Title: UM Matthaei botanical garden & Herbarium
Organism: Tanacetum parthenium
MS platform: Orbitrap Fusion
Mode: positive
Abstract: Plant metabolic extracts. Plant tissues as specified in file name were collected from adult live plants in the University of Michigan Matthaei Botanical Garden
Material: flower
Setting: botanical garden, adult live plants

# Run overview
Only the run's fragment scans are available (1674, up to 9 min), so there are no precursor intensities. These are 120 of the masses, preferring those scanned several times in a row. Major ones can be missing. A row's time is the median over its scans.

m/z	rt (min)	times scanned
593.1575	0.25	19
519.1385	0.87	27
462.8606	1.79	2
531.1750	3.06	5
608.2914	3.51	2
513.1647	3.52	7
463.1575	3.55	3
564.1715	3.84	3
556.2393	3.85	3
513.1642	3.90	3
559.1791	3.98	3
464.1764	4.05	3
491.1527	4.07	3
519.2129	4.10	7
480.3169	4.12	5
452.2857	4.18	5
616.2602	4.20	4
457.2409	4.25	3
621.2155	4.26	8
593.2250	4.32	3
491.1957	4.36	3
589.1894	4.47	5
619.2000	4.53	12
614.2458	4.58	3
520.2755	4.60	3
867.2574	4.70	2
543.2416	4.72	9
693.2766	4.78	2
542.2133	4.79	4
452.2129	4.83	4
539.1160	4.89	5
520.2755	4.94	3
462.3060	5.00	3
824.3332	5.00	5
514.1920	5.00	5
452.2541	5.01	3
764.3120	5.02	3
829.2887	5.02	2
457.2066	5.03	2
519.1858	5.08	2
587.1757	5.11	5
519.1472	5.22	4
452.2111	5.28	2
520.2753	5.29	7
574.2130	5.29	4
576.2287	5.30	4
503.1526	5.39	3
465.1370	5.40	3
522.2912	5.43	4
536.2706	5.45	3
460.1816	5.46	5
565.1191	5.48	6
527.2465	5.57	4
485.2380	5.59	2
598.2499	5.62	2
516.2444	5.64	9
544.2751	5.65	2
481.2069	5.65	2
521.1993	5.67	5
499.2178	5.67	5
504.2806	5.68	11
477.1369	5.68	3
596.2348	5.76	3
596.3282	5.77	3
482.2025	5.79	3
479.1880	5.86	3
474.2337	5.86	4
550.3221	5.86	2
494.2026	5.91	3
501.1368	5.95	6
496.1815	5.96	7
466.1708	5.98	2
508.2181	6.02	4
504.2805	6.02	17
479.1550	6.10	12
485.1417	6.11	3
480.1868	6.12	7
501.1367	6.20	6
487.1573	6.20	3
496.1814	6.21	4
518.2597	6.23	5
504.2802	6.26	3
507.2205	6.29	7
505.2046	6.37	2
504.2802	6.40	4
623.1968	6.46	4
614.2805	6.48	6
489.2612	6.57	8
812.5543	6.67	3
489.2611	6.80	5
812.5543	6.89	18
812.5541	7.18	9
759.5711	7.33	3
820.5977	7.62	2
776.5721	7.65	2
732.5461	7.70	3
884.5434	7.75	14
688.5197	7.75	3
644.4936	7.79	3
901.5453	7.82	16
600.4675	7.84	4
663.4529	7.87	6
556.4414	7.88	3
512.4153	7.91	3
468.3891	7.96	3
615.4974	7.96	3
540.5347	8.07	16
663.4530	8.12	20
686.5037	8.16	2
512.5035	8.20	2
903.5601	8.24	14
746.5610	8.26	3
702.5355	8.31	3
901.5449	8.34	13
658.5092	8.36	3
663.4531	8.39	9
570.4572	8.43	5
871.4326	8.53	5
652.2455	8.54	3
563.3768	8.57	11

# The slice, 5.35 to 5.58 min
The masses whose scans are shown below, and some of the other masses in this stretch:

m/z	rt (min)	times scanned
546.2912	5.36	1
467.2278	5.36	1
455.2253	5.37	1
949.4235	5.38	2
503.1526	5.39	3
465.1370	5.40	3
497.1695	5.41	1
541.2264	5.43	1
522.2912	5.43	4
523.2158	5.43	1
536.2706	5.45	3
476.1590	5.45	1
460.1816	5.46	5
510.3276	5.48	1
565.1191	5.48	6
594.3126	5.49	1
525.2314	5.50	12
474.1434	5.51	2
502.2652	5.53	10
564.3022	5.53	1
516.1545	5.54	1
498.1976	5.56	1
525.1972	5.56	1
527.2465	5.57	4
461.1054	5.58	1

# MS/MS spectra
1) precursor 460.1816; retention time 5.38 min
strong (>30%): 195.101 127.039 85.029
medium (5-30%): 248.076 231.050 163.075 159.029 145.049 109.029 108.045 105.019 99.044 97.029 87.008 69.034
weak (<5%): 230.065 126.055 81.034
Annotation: C20H30NO11+; most likely C20H26O11 as [M+NH4]+. No structure assigned.
Annotated peaks:
  m/z 69.034 C4H5O+
  m/z 81.034 C5H5O+
  m/z 85.029 C4H5O2+
  m/z 87.008 C3H3O3+
  m/z 97.029 C5H5O2+
  m/z 99.044 C5H7O2+
  m/z 105.019 C3H5O4+
  m/z 109.029 C6H5O2+
  m/z 127.039 C6H7O3+
  m/z 145.049 C6H9O4+
  m/z 159.029 C6H7O5+
  m/z 163.075 C10H11O2+
  m/z 195.101 C11H15O3+
  m/z 231.050 C9H11O7+
  m/z 248.076 C9H14NO7+
Candidates for C20H26O11 [M+NH4]+, with the chance of each:
  C=CCc1cc(OC)c(OC2OC(COC(=O)CC(=O)O)C(O)C(O)C2O)c(OC)c1 (in silico) (11%)
  other (89%)

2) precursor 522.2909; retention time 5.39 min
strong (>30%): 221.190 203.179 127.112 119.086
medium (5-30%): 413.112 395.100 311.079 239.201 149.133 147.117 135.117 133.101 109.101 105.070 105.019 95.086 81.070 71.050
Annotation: C24H44NO11+; most likely C24H40O11 as [M+NH4]+. No structure assigned.
Annotated peaks:
  m/z 71.050 C4H7O+
  m/z 81.070 C6H9+
  m/z 95.086 C7H11+
  m/z 105.019 C3H5O4+
  m/z 105.070 C8H9+
  m/z 109.101 C8H13+
  m/z 119.086 C9H11+
  m/z 127.112 C8H15O+
  m/z 133.101 C10H13+
  m/z 135.117 C10H15+
  m/z 147.117 C11H15+
  m/z 149.133 C11H17+
  m/z 203.179 C15H23+
  m/z 221.190 C15H25O+
  m/z 239.201 C15H27O2+

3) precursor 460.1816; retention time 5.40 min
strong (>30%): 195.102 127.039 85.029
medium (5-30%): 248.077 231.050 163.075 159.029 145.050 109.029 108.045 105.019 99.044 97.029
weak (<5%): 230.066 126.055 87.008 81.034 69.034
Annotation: C20H30NO11+; most likely C20H26O11 as [M+NH4]+. No structure assigned.
Annotated peaks:
  m/z 69.034 C4H5O+
  m/z 85.029 C4H5O2+
  m/z 87.008 C3H3O3+
  m/z 97.029 C5H5O2+
  m/z 99.044 C5H7O2+
  m/z 105.019 C3H5O4+
  m/z 109.029 C6H5O2+
  m/z 127.039 C6H7O3+
  m/z 145.050 C6H9O4+
  m/z 159.029 C6H7O5+
  m/z 163.075 C10H11O2+
  m/z 195.102 C11H15O3+
  m/z 230.066 C9H12NO6+
  m/z 231.050 C9H11O7+
  m/z 248.077 C9H14NO7+
Candidates for C20H26O11 [M+NH4]+, with the chance of each:
  C=CCc1cc(OC)c(OC2OC(COC(=O)CC(=O)O)C(O)C(O)C2O)c(OC)c1 (in silico) (11%)
  other (89%)

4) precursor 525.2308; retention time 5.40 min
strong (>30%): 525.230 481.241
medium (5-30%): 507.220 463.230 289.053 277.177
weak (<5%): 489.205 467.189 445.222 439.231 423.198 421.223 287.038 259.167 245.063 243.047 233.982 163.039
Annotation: C24H38NaO11+; most likely C24H38O11 as [M+Na]+. No structure assigned.
Annotated peaks:
  m/z 245.063 C8H14NaO7+
  m/z 259.167 C15H24NaO2+
  m/z 277.177 C15H26NaO3+
  m/z 287.038 C9H12NaO9+
  m/z 289.053 C9H14NaO9+
  m/z 421.223 C23H33O7+
  m/z 423.198 C20H32NaO8+ (loss of C4H6O3)
  m/z 439.231 C21H36NaO8+ (loss of C3H2O3)
  m/z 463.230 C23H36NaO8+ (loss of CH2O3)
  m/z 467.189 C21H32NaO10+ (loss of C3H6O)
  m/z 481.241 C23H38NaO9+ (loss of CO2)
  m/z 507.220 C24H36NaO10+ (loss of H2O)
  m/z 525.230 C24H38NaO11+ (precursor)

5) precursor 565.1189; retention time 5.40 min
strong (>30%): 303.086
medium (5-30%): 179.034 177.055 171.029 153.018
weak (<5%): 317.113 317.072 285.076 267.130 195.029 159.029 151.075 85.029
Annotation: Composition C25H25O15+; not identified further. Class: Flavonoids.
Annotated peaks:
  m/z 153.018 C7H5O4+
  m/z 171.029 C7H7O5+
  m/z 177.055 C10H9O3+
  m/z 179.034 C9H7O4+
  m/z 303.086 C16H15O6+

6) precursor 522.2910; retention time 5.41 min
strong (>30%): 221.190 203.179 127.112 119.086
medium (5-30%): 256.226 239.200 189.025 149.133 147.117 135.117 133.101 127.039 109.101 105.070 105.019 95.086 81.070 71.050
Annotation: C24H44NO11+; most likely C24H40O11 as [M+NH4]+. No structure assigned.
Annotated peaks:
  m/z 71.050 C4H7O+
  m/z 81.070 C6H9+
  m/z 95.086 C7H11+
  m/z 105.019 C3H5O4+
  m/z 105.070 C8H9+
  m/z 109.101 C8H13+
  m/z 119.086 C9H11+
  m/z 127.039 C6H7O3+
  m/z 127.112 C8H15O+
  m/z 133.101 C10H13+
  m/z 135.117 C10H15+
  m/z 147.117 C11H15+
  m/z 149.133 C11H17+
  m/z 203.179 C15H23+
  m/z 221.190 C15H25O+
  m/z 239.200 C15H27O2+

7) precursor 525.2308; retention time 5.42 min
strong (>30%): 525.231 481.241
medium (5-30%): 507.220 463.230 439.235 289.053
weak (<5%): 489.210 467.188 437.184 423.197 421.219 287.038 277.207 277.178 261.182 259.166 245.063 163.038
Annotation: C24H38NaO11+; most likely C24H38O11 as [M+Na]+. No structure assigned.
Annotated peaks:
  m/z 245.063 C8H14NaO7+
  m/z 259.166 C15H24NaO2+
  m/z 277.178 C15H26NaO3+
  m/z 287.038 C9H12NaO9+
  m/z 289.053 C9H14NaO9+
  m/z 439.235 C23H35O8+ (loss of CH3NaO3)
  m/z 463.230 C23H36NaO8+ (loss of CH2O3)
  m/z 481.241 C23H38NaO9+ (loss of CO2)
  m/z 507.220 C24H36NaO10+ (loss of H2O)
  m/z 525.231 C24H38NaO11+ (precursor)

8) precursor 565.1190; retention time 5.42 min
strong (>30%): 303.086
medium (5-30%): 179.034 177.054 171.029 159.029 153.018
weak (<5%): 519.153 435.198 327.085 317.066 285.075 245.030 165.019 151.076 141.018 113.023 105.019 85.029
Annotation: Composition C25H25O15+; not identified further. Class: Flavonoids.
Annotated peaks:
  m/z 153.018 C7H5O4+
  m/z 159.029 C6H7O5+
  m/z 171.029 C7H7O5+
  m/z 177.054 C10H9O3+
  m/z 179.034 C9H7O4+
  m/z 303.086 C16H15O6+

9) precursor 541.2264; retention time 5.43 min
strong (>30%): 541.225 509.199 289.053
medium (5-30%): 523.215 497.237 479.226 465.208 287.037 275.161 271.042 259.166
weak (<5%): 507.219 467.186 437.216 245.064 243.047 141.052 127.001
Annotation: C24H38NaO12+; most likely C24H38O12 as [M+Na]+. No structure assigned.
Annotated peaks:
  m/z 243.047 C8H12NaO7+
  m/z 245.064 C8H14NaO7+
  m/z 259.166 C15H24NaO2+
  m/z 271.042 C9H12NaO8+
  m/z 275.161 C15H24NaO3+
  m/z 287.037 C9H12NaO9+
  m/z 289.053 C9H14NaO9+
  m/z 465.208 C22H34NaO9+ (loss of C2H4O3)
  m/z 479.226 C23H36NaO9+ (loss of CH2O3)
  m/z 497.237 C23H38NaO10+ (loss of CO2)
  m/z 509.199 C23H34NaO11+ (loss of CH4O)
  m/z 523.215 C24H36NaO11+ (loss of H2O)
  m/z 541.225 C24H38NaO12+ (precursor)

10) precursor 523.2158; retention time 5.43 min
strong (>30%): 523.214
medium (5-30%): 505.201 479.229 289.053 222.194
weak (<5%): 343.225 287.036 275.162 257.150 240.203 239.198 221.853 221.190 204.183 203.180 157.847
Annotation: Ion formula probably C24H36NaO11+.

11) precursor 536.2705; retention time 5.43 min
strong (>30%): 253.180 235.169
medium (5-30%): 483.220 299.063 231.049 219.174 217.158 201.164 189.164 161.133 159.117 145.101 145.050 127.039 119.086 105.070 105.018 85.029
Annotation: Comes out with scan 9, and the two masses fit one molecule, C24H38O12, as [M+Na]+ there and [M+NH4]+ here. That would make the ion C24H42NO12+.
Annotated peaks:
  m/z 85.029 C4H5O2+
  m/z 105.018 C3H5O4+
  m/z 105.070 C8H9+
  m/z 119.086 C9H11+
  m/z 127.039 C6H7O3+
  m/z 145.050 C6H9O4+
  m/z 145.101 C11H13+
  m/z 159.117 C12H15+
  m/z 161.133 C12H17+
  m/z 189.164 C14H21+
  m/z 201.164 C15H21+
  m/z 217.158 C15H21O+
  m/z 219.174 C15H23O+
  m/z 231.049 C9H11O7+
  m/z 235.169 C15H23O2+
  m/z 253.180 C15H25O3+

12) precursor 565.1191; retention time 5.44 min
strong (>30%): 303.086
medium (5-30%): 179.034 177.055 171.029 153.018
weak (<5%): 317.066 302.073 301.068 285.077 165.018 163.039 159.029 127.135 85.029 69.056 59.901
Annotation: Composition C25H25O15+; not identified further. Class: Flavonoids.
Annotated peaks:
  m/z 153.018 C7H5O4+
  m/z 159.029 C6H7O5+
  m/z 171.029 C7H7O5+
  m/z 177.055 C10H9O3+
  m/z 179.034 C9H7O4+
  m/z 303.086 C16H15O6+

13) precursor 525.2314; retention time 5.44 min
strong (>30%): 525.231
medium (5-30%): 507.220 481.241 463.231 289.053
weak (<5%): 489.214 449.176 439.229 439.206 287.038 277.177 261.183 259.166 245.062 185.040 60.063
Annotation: C24H38NaO11+; most likely C24H38O11 as [M+Na]+. No structure assigned.
Annotated peaks:
  m/z 261.183 C15H26NaO2+
  m/z 277.177 C15H26NaO3+
  m/z 287.038 C9H12NaO9+
  m/z 289.053 C9H14NaO9+
  m/z 439.229 C21H36NaO8+ (loss of C3H2O3)
  m/z 463.231 C23H36NaO8+ (loss of CH2O3)
  m/z 481.241 C23H38NaO9+ (loss of CO2)
  m/z 507.220 C24H36NaO10+ (loss of H2O)
  m/z 525.231 C24H38NaO11+ (precursor)

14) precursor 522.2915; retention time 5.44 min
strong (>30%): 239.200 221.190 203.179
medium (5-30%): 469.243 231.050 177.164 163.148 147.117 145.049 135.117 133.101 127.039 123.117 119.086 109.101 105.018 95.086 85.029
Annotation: C24H44NO11+; most likely C24H40O11 as [M+NH4]+. No structure assigned.
Annotated peaks:
  m/z 85.029 C4H5O2+
  m/z 95.086 C7H11+
  m/z 105.018 C3H5O4+
  m/z 109.101 C8H13+
  m/z 119.086 C9H11+
  m/z 123.117 C9H15+
  m/z 127.039 C6H7O3+
  m/z 133.101 C10H13+
  m/z 135.117 C10H15+
  m/z 145.049 C6H9O4+
  m/z 147.117 C11H15+
  m/z 163.148 C12H19+
  m/z 177.164 C13H21+
  m/z 203.179 C15H23+
  m/z 221.190 C15H25O+
  m/z 231.050 C9H11O7+
  m/z 239.200 C15H27O2+
  m/z 469.243 C24H37O9+ (loss of 2 H2O + NH3)

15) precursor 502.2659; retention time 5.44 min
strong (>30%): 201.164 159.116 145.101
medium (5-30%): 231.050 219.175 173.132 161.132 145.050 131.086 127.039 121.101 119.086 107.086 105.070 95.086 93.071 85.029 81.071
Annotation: C24H40NO10+; most likely C24H36O10 as [M+NH4]+. No structure assigned. Class: Prenol lipids.
Annotated peaks:
  m/z 81.071 C6H9+
  m/z 85.029 C4H5O2+
  m/z 93.071 C7H9+
  m/z 95.086 C7H11+
  m/z 105.070 C8H9+
  m/z 107.086 C8H11+
  m/z 119.086 C9H11+
  m/z 121.101 C9H13+
  m/z 127.039 C6H7O3+
  m/z 131.086 C10H11+
  m/z 145.050 C6H9O4+
  m/z 145.101 C11H13+
  m/z 159.116 C12H15+
  m/z 161.132 C12H17+
  m/z 173.132 C13H17+
  m/z 201.164 C15H21+
  m/z 219.175 C15H23O+
  m/z 231.050 C9H11O7+

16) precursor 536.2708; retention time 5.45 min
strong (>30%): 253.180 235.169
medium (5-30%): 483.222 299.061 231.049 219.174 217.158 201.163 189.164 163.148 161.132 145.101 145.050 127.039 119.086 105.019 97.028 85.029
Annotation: Elutes with scan 9, and the two masses fit one molecule, C24H38O12, as [M+Na]+ there and [M+NH4]+ here. That would make the ion C24H42NO12+.
Annotated peaks:
  m/z 85.029 C4H5O2+
  m/z 97.028 C5H5O2+
  m/z 105.019 C3H5O4+
  m/z 119.086 C9H11+
  m/z 127.039 C6H7O3+
  m/z 145.050 C6H9O4+
  m/z 145.101 C11H13+
  m/z 161.132 C12H17+
  m/z 163.148 C12H19+
  m/z 189.164 C14H21+
  m/z 201.163 C15H21+
  m/z 217.158 C15H21O+
  m/z 219.174 C15H23O+
  m/z 231.049 C9H11O7+
  m/z 235.169 C15H23O2+
  m/z 253.180 C15H25O3+
  m/z 299.061 C9H15O11+
  m/z 483.222 C24H35O10+ (loss of 2 H2O + NH3)

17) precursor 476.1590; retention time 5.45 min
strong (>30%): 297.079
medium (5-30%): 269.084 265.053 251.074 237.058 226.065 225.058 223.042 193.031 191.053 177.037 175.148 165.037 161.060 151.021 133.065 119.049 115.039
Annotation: Small ions: 115.039 C5H7O3+. Tentative formulas, best first: C20H30NO10S+ 0.23.

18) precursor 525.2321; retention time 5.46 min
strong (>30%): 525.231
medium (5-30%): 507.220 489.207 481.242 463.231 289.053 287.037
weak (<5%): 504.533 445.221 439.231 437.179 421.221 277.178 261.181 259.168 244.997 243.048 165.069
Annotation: C24H38NaO11+; most likely C24H38O11 as [M+Na]+. No structure assigned.
Annotated peaks:
  m/z 243.048 C8H12NaO7+
  m/z 259.168 C15H24NaO2+
  m/z 261.181 C15H26NaO2+
  m/z 277.178 C15H26NaO3+
  m/z 287.037 C9H12NaO9+
  m/z 289.053 C9H14NaO9+
  m/z 439.231 C21H36NaO8+ (loss of C3H2O3)
  m/z 463.231 C23H36NaO8+ (loss of CH2O3)
  m/z 481.242 C23H38NaO9+ (loss of CO2)
  m/z 507.220 C24H36NaO10+ (loss of H2O)
  m/z 525.231 C24H38NaO11+ (precursor)

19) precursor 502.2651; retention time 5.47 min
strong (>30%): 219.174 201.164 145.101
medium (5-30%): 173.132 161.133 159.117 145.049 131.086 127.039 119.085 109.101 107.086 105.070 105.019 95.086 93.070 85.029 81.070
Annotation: C24H40NO10+; most likely C24H36O10 as [M+NH4]+. No structure assigned. Class: Prenol lipids.
Annotated peaks:
  m/z 81.070 C6H9+
  m/z 85.029 C4H5O2+
  m/z 93.070 C7H9+
  m/z 95.086 C7H11+
  m/z 105.019 C3H5O4+
  m/z 105.070 C8H9+
  m/z 107.086 C8H11+
  m/z 109.101 C8H13+
  m/z 119.085 C9H11+
  m/z 127.039 C6H7O3+
  m/z 131.086 C10H11+
  m/z 145.049 C6H9O4+
  m/z 145.101 C11H13+
  m/z 159.117 C12H15+
  m/z 161.133 C12H17+
  m/z 173.132 C13H17+
  m/z 201.164 C15H21+
  m/z 219.174 C15H23O+

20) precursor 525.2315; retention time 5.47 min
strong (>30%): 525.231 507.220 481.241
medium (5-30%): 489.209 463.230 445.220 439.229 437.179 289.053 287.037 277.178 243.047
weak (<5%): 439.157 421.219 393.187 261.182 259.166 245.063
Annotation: C24H38NaO11+; most likely C24H38O11 as [M+Na]+. No structure assigned.
Annotated peaks:
  m/z 243.047 C8H12NaO7+
  m/z 259.166 C15H24NaO2+
  m/z 261.182 C15H26NaO2+
  m/z 277.178 C15H26NaO3+
  m/z 287.037 C9H12NaO9+
  m/z 289.053 C9H14NaO9+
  m/z 393.187 C19H30NaO7+ (loss of C5H8O4)
  m/z 421.219 C21H34NaO7+ (loss of C3H4O4)
  m/z 437.179 C20H30NaO9+ (loss of C4H8O2)
  m/z 439.229 C21H36NaO8+ (loss of C3H2O3)
  m/z 445.220 C23H34NaO7+ (loss of CH4O4)
  m/z 463.230 C23H36NaO8+ (loss of CH2O3)
  m/z 481.241 C23H38NaO9+ (loss of CO2)
  m/z 507.220 C24H36NaO10+ (loss of H2O)
  m/z 525.231 C24H38NaO11+ (precursor)

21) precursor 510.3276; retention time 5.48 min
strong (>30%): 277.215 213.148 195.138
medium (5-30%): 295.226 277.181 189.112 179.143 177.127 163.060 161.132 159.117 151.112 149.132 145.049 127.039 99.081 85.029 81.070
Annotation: C24H48NO10+; most likely C24H44O10 as [M+NH4]+. No structure assigned. Class: Fatty Acyls.
Annotated peaks:
  m/z 81.070 C6H9+
  m/z 85.029 C4H5O2+
  m/z 99.081 C6H11O+
  m/z 127.039 C6H7O3+
  m/z 145.049 C6H9O4+
  m/z 149.132 C11H17+
  m/z 151.112 C10H15O+
  m/z 159.117 C12H15+
  m/z 161.132 C12H17+
  m/z 163.060 C6H11O5+
  m/z 177.127 C12H17O+
  m/z 179.143 C12H19O+
  m/z 189.112 C9H17O4+
  m/z 195.138 C12H19O2+
  m/z 213.148 C12H21O3+
  m/z 277.181 C17H25O3+
  m/z 277.215 C18H29O2+

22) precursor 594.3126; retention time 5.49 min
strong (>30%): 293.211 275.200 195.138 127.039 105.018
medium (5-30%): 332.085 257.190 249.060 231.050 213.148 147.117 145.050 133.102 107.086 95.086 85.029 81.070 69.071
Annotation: C27H48NO13+; most likely C27H44O13 as [M+NH4]+. No structure assigned.
Annotated peaks:
  m/z 69.071 C5H9+
  m/z 81.070 C6H9+
  m/z 85.029 C4H5O2+
  m/z 95.086 C7H11+
  m/z 105.018 C3H5O4+
  m/z 107.086 C8H11+
  m/z 127.039 C6H7O3+
  m/z 133.102 C10H13+
  m/z 145.050 C6H9O4+
  m/z 147.117 C11H15+
  m/z 195.138 C12H19O2+
  m/z 213.148 C12H21O3+
  m/z 231.050 C9H11O7+
  m/z 249.060 C9H13O8+
  m/z 257.190 C18H25O+
  m/z 275.200 C18H27O2+
  m/z 293.211 C18H29O3+

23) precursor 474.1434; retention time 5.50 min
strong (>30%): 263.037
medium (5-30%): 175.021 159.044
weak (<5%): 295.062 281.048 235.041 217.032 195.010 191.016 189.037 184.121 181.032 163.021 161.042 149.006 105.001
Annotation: Tentative formulas, best first: C20H28NO10S+ 0.48.

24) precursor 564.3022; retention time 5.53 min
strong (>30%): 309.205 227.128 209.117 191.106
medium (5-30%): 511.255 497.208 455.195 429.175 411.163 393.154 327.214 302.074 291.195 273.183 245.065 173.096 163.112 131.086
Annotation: Ion formula probably C26H46NO12+.
Annotated peaks:
  m/z 131.086 C10H11+
  m/z 163.112 C11H15O+
  m/z 173.096 C12H13O+
  m/z 191.106 C12H15O2+
  m/z 209.117 C12H17O3+
  m/z 227.128 C12H19O4+
  m/z 245.065 C10H13O7+
  m/z 291.195 C18H27O3+
  m/z 309.205 C18H29O4+
  m/z 511.255 C26H39O10+ (loss of 2 H2O + NH3)

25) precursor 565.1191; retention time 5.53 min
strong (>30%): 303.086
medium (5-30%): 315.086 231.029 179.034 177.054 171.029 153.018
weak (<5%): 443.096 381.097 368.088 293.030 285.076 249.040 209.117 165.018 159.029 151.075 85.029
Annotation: C25H25O15+; most likely C25H24O15 as [M+H]+. No structure assigned. Class: Flavonoids.
Annotated peaks:
  m/z 153.018 C7H5O4+
  m/z 171.029 C7H7O5+
  m/z 177.054 C10H9O3+
  m/z 179.034 C9H7O4+
  m/z 231.029 C12H7O5+
  m/z 249.040 C12H9O6+
  m/z 303.086 C16H15O6+
  m/z 315.086 C17H15O6+
  m/z 381.097 C21H17O7+ (loss of C4H8O8)

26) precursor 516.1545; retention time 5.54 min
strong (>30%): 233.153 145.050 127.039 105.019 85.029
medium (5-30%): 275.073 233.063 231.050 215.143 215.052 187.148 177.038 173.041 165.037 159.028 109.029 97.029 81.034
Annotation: Small ions: 109.029 C6H5O2+, 105.019 C3H5O4+, 97.029 C5H5O2+, 85.029 C4H5O2+, 81.034 C5H5O+. Tentative formulas, best first: C22H30NO11S+ 0.08.

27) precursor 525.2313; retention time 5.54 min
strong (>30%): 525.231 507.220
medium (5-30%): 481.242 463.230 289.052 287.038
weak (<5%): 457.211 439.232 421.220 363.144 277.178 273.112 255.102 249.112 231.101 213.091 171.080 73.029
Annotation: C24H38NaO11+; most likely C24H38O11 as [M+Na]+. No structure assigned.
Annotated peaks:
  m/z 73.029 C3H5O2+
  m/z 171.080 C12H11O+
  m/z 213.091 C14H13O2+
  m/z 231.101 C14H15O3+
  m/z 249.112 C14H17O4+
  m/z 255.102 C16H15O3+
  m/z 273.112 C16H17O4+
  m/z 277.178 C15H26NaO3+
  m/z 287.038 C9H12NaO9+
  m/z 289.052 C9H14NaO9+
  m/z 421.220 C21H34NaO7+ (loss of C3H4O4)
  m/z 439.232 C21H36NaO8+ (loss of C3H2O3)
  m/z 463.230 C23H36NaO8+ (loss of CH2O3)
  m/z 481.242 C23H38NaO9+ (loss of CO2)
  m/z 507.220 C24H36NaO10+ (loss of H2O)
  m/z 525.231 C24H38NaO11+ (precursor)

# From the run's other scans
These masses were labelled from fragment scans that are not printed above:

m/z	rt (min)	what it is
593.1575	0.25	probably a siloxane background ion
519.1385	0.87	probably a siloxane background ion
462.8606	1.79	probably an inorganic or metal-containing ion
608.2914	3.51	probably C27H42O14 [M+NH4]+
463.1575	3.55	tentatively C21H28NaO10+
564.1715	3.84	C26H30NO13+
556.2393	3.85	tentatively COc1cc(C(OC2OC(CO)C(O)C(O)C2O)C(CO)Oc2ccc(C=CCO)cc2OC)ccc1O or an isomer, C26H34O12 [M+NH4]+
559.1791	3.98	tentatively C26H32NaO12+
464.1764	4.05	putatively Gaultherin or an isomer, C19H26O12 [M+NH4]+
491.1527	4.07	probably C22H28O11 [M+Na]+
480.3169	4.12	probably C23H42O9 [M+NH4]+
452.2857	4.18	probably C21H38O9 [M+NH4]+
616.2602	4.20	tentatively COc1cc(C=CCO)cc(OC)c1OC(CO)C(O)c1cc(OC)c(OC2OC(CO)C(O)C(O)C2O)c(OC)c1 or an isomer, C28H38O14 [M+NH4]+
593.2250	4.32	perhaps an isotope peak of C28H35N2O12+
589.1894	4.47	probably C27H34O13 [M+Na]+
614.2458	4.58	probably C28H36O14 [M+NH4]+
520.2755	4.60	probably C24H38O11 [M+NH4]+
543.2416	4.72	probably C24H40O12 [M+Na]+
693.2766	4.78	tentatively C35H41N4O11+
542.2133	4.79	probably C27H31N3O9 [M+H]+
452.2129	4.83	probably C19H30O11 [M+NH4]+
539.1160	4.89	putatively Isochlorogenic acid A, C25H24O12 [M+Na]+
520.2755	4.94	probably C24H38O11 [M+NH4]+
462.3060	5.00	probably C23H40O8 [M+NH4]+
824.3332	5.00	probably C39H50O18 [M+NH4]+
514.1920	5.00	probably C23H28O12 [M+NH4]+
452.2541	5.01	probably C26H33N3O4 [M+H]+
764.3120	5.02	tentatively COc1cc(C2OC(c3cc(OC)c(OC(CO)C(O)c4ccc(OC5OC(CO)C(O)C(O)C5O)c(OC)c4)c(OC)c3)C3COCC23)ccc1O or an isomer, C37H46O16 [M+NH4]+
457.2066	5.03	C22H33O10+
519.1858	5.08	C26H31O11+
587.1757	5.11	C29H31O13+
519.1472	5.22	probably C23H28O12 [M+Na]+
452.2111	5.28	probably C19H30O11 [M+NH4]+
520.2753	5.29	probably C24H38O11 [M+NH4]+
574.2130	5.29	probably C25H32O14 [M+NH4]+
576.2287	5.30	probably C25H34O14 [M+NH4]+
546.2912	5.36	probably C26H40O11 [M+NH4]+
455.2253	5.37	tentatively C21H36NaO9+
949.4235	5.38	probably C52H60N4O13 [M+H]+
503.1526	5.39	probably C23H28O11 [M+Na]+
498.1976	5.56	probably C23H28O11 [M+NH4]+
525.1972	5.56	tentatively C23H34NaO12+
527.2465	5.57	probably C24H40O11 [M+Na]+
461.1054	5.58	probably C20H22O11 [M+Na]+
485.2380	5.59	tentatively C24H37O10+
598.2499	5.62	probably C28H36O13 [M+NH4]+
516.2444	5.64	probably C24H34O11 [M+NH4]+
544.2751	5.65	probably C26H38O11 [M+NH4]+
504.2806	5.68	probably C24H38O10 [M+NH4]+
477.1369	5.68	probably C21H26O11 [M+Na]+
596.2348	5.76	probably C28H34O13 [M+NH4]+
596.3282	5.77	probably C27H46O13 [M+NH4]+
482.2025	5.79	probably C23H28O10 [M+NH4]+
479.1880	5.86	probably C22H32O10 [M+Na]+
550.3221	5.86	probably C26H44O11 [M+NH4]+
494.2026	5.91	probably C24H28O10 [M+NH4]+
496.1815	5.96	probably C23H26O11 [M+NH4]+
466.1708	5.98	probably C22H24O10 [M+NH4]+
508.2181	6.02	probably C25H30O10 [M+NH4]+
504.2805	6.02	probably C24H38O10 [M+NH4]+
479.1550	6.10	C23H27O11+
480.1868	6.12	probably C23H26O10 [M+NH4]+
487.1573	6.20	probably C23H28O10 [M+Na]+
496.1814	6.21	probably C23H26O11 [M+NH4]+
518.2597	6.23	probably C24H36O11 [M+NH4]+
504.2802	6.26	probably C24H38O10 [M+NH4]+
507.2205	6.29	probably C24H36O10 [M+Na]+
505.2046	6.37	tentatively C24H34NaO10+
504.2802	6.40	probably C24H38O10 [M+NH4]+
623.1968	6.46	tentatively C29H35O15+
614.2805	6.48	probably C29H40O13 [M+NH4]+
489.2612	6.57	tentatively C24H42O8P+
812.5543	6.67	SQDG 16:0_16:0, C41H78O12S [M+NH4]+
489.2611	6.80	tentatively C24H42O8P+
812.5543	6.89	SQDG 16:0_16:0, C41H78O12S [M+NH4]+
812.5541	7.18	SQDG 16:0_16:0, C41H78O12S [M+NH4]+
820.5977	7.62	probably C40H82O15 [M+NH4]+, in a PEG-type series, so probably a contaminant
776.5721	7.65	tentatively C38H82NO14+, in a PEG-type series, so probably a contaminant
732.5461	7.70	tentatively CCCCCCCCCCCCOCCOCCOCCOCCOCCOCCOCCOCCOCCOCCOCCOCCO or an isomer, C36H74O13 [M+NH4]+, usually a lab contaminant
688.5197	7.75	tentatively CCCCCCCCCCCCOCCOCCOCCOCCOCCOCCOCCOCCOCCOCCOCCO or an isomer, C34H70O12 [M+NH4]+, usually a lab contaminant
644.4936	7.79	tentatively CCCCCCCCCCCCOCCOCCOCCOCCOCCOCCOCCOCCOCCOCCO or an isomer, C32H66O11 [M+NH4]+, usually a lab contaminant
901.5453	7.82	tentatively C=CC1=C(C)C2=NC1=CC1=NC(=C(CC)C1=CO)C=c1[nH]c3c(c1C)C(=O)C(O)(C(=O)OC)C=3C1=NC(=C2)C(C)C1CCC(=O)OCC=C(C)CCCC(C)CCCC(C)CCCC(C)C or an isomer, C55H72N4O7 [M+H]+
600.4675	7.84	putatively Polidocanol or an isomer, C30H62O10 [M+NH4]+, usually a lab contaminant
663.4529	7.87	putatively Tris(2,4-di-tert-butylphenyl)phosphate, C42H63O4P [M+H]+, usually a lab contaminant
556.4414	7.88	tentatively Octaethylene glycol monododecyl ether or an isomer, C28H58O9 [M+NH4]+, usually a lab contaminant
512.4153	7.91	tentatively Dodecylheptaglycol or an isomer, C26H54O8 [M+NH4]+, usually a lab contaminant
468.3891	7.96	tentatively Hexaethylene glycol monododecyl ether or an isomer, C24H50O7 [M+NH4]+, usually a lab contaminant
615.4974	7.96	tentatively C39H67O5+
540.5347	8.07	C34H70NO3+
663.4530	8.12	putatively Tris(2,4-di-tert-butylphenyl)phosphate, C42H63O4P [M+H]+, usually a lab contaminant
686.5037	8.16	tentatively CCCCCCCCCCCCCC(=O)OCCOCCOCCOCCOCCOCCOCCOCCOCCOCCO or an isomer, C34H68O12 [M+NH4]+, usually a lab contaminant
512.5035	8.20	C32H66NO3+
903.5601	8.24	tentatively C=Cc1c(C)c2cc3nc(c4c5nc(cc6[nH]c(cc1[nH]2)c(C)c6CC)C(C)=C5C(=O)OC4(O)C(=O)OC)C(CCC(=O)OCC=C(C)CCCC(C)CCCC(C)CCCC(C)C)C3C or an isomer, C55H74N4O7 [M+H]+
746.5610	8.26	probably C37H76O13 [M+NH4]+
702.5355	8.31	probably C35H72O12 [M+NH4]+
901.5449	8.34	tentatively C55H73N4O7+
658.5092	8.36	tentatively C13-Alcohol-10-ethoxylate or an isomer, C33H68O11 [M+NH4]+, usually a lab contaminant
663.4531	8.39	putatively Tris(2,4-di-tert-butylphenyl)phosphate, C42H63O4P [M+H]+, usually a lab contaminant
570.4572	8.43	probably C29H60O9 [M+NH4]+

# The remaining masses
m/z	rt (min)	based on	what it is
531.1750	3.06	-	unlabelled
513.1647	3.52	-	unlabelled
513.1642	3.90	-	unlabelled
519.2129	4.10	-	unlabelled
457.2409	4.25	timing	probably [M+Na]+ of the molecule that gives 452.2857 (C21H38O9)
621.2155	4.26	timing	probably [M+Na]+ of the molecule that gives 616.2602 (C28H38O14)
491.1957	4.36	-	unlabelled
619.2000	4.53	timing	probably [M+Na]+ of the molecule that gives 614.2458 (C28H36O14)
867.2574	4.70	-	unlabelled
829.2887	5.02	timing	probably [M+Na]+ of the molecule that gives 824.3332 (C39H50O18)
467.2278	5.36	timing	probably [M+H-2H2O]+ of the molecule that gives 520.2753 (C24H38O11)
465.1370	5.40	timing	probably [M+Na]+ of the molecule that gives 460.1816 (C20H26O11)
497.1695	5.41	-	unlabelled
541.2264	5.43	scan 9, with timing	probably [M+Na]+ of the molecule that gives 536.2706 (C24H38O12)
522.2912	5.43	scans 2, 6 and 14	probably C24H40O11 [M+NH4]+
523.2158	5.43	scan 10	tentatively C24H36NaO11+
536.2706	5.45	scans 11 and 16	probably C24H38O12 [M+NH4]+
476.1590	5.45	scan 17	unlabelled
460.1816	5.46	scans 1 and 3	probably C20H26O11 [M+NH4]+
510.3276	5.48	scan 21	probably C24H44O10 [M+NH4]+
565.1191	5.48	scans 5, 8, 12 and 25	probably C25H24O15 [M+H]+
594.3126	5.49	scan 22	probably C27H44O13 [M+NH4]+
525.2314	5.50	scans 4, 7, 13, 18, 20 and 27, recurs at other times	probably C24H38O11 [M+Na]+ (perhaps background, or a peak's tail)
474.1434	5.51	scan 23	unlabelled
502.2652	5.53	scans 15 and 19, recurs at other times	probably C24H36O10 [M+NH4]+ (perhaps background, or a peak's tail)
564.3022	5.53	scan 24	tentatively C26H46NO12+
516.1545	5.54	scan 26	unlabelled
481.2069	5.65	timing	probably [M+H-H2O]+ of the molecule that gives 516.2444 (C24H34O11)
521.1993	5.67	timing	probably [M+Na]+ of the molecule that gives 516.2444 (C24H34O11)
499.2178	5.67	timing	probably [M+H]+ of the molecule that gives 516.2444 (C24H34O11)
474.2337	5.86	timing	probably [M+NH4]+ of the molecule that gives 479.1880 (C22H32O10)
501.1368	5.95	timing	probably [M+Na]+ of the molecule that gives 496.1815 (C23H26O11)
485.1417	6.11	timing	probably [M+Na]+ of the molecule that gives 480.1868 (C23H26O10)
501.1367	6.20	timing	probably [M+Na]+ of the molecule that gives 496.1814 (C23H26O11)
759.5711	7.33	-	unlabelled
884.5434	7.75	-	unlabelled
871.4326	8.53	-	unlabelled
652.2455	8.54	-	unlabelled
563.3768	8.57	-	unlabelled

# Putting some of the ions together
- At 4.18 min, 2 masses probably come from one molecule, C21H38O9: 452.2857 [M+NH4]+ and 457.2409 [M+Na]+.
- At 4.20 min, 2 masses probably come from one molecule, tentatively COc1cc(C=CCO)cc(OC)c1OC(CO)C(O)c1cc(OC)c(OC2OC(CO)C(O)C(O)C2O)c(OC)c1 or an isomer (C28H38O14): 616.2602 [M+NH4]+ and 621.2155 [M+Na]+.
- At 4.58 min, 2 masses probably come from one molecule, C28H36O14: 614.2458 [M+NH4]+ and 619.2000 [M+Na]+.
- At 5.00 min, 2 masses probably come from one molecule, C39H50O18: 824.3332 [M+NH4]+ and 829.2887 [M+Na]+.
- At 5.29 min, 2 masses probably come from one molecule, C24H38O11: 520.2753 [M+NH4]+ and 467.2278 [M+H-2H2O]+.
- At 5.45 min, 2 masses probably come from one molecule, C24H38O12: 536.2706 [M+NH4]+ and 541.2264 [M+Na]+.
- At 5.46 min, 2 masses probably come from one molecule, C20H26O11: 460.1816 [M+NH4]+ and 465.1370 [M+Na]+.
- At 5.64 min, 4 masses probably come from one molecule, C24H34O11: 516.2444 [M+NH4]+, 499.2178 [M+H]+, 521.1993 [M+Na]+ and 481.2069 [M+H-H2O]+.
- At 5.86 min, 2 masses probably come from one molecule, C22H32O10: 479.1880 [M+Na]+ and 474.2337 [M+NH4]+.
- At 5.96 min, 2 masses probably come from one molecule, C23H26O11: 496.1815 [M+NH4]+ and 501.1368 [M+Na]+.
- At 6.12 min, 2 masses probably come from one molecule, C23H26O10: 480.1868 [M+NH4]+ and 485.1417 [M+Na]+.
- At 6.21 min, 2 masses probably come from one molecule, C23H26O11: 496.1814 [M+NH4]+ and 501.1367 [M+Na]+.